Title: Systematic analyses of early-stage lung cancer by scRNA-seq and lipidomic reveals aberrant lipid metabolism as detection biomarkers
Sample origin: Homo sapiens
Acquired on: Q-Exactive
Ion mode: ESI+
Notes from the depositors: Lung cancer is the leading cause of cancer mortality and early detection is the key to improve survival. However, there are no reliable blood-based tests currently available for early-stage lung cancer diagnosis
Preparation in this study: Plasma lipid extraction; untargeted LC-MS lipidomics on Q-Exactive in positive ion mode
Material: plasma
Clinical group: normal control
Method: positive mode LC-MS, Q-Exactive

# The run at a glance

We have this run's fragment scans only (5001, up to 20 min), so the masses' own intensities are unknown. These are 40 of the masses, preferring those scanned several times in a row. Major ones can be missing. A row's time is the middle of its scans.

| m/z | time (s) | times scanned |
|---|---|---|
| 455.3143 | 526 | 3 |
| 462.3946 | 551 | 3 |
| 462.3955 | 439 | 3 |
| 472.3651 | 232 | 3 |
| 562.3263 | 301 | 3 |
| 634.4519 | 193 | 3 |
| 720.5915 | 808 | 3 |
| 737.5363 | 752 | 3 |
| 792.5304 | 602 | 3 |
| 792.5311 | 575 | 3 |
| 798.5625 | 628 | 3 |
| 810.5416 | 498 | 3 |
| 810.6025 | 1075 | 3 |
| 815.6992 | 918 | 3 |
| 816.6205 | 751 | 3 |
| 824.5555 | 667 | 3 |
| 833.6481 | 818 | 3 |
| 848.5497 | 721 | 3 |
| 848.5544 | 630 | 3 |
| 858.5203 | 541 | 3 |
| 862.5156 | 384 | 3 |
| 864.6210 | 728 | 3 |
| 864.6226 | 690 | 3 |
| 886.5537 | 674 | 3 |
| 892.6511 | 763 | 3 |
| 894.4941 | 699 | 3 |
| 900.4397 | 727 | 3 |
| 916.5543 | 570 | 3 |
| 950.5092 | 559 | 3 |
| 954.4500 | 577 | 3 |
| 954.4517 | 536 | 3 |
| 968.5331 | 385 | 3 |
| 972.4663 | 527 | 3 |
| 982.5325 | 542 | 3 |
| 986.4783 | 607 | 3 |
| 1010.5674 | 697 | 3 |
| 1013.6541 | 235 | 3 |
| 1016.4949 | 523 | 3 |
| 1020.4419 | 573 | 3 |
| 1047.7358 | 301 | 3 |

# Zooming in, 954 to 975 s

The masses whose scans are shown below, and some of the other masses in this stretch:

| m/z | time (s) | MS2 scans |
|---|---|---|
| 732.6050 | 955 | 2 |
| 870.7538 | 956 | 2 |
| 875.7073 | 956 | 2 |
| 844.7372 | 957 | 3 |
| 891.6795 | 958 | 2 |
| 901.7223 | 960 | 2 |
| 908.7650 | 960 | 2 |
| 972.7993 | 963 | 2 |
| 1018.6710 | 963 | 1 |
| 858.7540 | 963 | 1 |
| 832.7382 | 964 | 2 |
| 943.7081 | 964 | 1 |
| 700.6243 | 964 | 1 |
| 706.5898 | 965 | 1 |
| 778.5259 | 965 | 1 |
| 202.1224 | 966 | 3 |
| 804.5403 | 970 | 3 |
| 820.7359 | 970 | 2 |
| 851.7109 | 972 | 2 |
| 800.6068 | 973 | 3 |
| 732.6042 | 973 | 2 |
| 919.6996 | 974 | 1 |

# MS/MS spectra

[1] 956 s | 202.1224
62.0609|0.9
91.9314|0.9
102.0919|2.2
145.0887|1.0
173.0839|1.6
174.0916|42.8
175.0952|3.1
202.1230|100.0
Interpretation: [M+H]+ of C13H15NO; best candidate, uncertain: 6-ethoxy-2,4-dimethylquinoline, CCOc1ccc2nc(C)cc(C)c2c1. (p = 0.66).
Peak formulas, by exact mass: 102.0919 C5H12NO+ loss of C8H4; 174.0916 C11H12NO+ loss of C2H4; 202.1230 C13H16NO+ precursor
Candidates for C13H15NO [M+H]+, with the chance of each: 6-ethoxy-2,4-dimethylquinoline, CCOc1ccc2nc(C)cc(C)c2c1 0.66; something else 0.34

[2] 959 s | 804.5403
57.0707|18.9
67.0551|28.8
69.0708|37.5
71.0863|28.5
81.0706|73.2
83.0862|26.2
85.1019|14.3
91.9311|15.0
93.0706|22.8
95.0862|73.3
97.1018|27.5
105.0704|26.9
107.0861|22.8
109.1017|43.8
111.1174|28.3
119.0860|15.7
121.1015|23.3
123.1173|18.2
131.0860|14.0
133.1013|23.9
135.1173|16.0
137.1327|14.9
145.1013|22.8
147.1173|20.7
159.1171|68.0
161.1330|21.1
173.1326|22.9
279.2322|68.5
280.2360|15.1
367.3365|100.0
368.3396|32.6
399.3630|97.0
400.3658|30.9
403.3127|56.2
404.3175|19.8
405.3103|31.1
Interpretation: By mass alone: 161.1330 C12H17+, 147.1173 C11H15+, 135.1173 C10H15+, 131.0860 C10H11+, 123.1173 C9H15+, 121.1015 C9H13+, 119.0860 C9H11+, 111.1174 C8H15+, 109.1017 C8H13+, 107.0861 C8H11+, 105.0704 C8H9+, 97.1018 C7H13+, 95.0862 C7H11+, 93.0706 C7H9+, 85.1019 C6H13+, 83.0862 C6H11+, 81.0706 C6H9+, 71.0863 C5H11+, 69.0708 C5H9+, 67.0551 C5H7+, 57.0707 C4H9+.

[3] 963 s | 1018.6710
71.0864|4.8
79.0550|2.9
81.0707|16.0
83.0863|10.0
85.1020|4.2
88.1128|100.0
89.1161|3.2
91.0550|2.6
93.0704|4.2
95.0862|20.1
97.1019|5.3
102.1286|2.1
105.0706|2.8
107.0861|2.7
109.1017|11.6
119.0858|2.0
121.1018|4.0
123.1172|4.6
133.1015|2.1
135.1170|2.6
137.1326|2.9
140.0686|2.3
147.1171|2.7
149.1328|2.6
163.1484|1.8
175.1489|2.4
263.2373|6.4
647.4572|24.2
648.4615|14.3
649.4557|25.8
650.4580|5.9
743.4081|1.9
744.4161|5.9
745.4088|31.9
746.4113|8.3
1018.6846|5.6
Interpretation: By mass alone: 109.1017 C8H13+, 97.1019 C7H13+, 95.0862 C7H11+, 88.1128 C5H14N+, 83.0863 C6H11+, 81.0707 C6H9+.

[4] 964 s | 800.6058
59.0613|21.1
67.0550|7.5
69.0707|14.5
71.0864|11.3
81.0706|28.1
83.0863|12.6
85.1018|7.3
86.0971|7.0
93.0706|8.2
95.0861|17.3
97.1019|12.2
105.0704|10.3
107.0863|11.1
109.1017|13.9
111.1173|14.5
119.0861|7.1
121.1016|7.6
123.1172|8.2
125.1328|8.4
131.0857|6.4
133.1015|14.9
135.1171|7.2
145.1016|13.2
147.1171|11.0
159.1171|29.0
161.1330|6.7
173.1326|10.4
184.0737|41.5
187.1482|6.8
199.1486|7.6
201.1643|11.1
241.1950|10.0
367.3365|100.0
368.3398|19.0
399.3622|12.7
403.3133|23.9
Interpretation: By mass alone: 161.1330 C12H17+, 145.1016 C11H13+, 133.1015 C10H13+, 125.1328 C9H17+, 123.1172 C9H15+, 121.1016 C9H13+, 119.0861 C9H11+, 111.1173 C8H15+, 109.1017 C8H13+, 107.0863 C8H11+, 105.0704 C8H9+, 97.1019 C7H13+, 95.0861 C7H11+, 93.0706 C7H9+, 86.0971 C5H12N+, 85.1018 C6H13+, 83.0863 C6H11+, 81.0706 C6H9+, 71.0864 C5H11+, 69.0707 C5H9+, 67.0550 C5H7+, 59.0613 C2H7N2+.

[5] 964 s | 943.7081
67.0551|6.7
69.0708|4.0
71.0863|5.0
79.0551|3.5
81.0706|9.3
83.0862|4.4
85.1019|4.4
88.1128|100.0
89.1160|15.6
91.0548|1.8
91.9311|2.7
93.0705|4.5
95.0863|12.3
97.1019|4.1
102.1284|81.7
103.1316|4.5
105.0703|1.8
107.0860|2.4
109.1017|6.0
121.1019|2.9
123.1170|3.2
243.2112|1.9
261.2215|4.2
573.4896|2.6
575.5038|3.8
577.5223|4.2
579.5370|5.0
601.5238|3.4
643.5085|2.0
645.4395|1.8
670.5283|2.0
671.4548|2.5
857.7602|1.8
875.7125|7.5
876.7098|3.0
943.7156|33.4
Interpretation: Tentative composition C59H100KO6+. This ion alone may not settle the call. Some main peaks are unassigned, so the spectrum may be mixed.

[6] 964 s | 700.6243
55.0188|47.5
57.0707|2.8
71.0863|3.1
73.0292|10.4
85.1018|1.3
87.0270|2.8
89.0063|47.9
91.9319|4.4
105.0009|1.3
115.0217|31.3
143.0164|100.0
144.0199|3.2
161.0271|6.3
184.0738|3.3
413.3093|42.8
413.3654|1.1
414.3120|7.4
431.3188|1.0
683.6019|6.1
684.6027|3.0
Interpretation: Tentative composition C42H86NO4S+. (p = 0.58).
Peak formulas, by exact mass: 55.0188 C3H3O+; 73.0292 C3H5O2+; 89.0063 C3H5OS+; 115.0217 C5H7OS+; 143.0164 C6H7O2S+; 161.0271 C6H9O3S+; 683.6019 C42H83O4S+ loss of NH3
Candidates for C42H82O4S [M+NH4]+, with the chance of each: CC(C)CCCCCCCCCCCCCCCOC(=O)CCSCCC(=O)OCCCCCCCCCCCCCCCC(C)C 0.20; octadecyl 3-(3-octadecoxy-3-oxopropyl)sulfanylpropanoate, CCCCCCCCCCCCCCCCCCOC(=O)CCSCCC(=O)OCCCCCCCCCCCCCCCCCC 0.11; CCCCCCCCC(CCCCCCCC)COC(=O)CCSCCC(=O)OCC(CCCCCCCC)CCCCCCCC 0.07; something else 0.62

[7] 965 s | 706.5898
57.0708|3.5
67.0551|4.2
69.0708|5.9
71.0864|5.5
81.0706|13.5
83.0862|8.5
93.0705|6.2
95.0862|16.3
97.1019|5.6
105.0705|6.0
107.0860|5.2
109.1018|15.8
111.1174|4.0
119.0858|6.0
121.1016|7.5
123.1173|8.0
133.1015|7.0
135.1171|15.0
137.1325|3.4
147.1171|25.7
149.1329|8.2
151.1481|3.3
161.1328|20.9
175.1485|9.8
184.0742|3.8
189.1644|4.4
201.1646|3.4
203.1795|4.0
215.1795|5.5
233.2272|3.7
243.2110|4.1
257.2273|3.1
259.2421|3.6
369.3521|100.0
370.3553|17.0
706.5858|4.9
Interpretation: By mass alone: 135.1171 C10H15+, 133.1015 C10H13+, 123.1173 C9H15+, 121.1016 C9H13+, 119.0858 C9H11+, 109.1018 C8H13+, 107.0860 C8H11+, 105.0705 C8H9+, 97.1019 C7H13+, 95.0862 C7H11+, 93.0705 C7H9+, 83.0862 C6H11+, 81.0706 C6H9+, 71.0864 C5H11+, 69.0708 C5H9+.

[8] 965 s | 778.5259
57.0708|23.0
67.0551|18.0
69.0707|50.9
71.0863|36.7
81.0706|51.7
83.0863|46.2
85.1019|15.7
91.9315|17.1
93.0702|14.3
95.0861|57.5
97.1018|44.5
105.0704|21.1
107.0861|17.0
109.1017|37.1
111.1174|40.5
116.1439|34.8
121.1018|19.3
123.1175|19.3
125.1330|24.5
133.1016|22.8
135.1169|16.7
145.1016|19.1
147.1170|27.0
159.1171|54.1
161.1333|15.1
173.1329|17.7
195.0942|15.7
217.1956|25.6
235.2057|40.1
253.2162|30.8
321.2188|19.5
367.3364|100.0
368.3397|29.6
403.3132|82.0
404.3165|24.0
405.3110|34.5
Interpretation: By mass alone: 161.1333 C12H17+, 145.1016 C11H13+, 133.1016 C10H13+, 125.1330 C9H17+, 123.1175 C9H15+, 121.1018 C9H13+, 116.1439 C7H18N+, 111.1174 C8H15+, 109.1017 C8H13+, 107.0861 C8H11+, 105.0704 C8H9+, 97.1018 C7H13+, 95.0861 C7H11+, 93.0702 C7H9+, 85.1019 C6H13+, 83.0863 C6H11+, 81.0706 C6H9+, 71.0863 C5H11+, 69.0707 C5H9+, 67.0551 C5H7+, 57.0708 C4H9+.

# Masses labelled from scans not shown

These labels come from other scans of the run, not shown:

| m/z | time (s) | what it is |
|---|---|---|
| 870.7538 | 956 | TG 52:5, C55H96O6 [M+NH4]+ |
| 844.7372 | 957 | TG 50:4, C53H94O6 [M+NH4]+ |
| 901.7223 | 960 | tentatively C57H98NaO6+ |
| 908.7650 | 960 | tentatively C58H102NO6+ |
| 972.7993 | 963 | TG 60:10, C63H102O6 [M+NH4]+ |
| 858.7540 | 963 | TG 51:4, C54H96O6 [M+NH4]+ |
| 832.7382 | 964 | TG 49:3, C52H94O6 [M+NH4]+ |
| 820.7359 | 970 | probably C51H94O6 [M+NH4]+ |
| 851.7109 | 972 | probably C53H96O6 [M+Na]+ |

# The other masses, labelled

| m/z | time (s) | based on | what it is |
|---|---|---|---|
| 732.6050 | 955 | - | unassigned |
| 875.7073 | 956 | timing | probably [M+Na]+ of the molecule that gives 870.7538 (TG 52:5) |
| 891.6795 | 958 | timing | probably [M+K]+ of the molecule that gives 870.7538 (TG 52:5) |
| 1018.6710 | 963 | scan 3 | unassigned |
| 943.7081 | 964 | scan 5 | tentatively C59H100KO6+ (the spectrum may be mixed) |
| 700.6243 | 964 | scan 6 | tentatively C42H86NO4S+ |
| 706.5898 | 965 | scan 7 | unassigned |
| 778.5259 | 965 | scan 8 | unassigned |
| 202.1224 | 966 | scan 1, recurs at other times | tentatively 6-ethoxy-2,4-dimethylquinoline, C13H15NO [M+H]+ (perhaps background, or a peak's tail) |
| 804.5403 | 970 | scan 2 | unassigned |
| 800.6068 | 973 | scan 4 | unassigned |
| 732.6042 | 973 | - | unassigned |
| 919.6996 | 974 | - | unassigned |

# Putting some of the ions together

- At 956 s, 3 masses probably come from one molecule, TG 52:5 (C55H96O6): 870.7538 [M+NH4]+, 875.7073 [M+Na]+ and 891.6795 [M+K]+.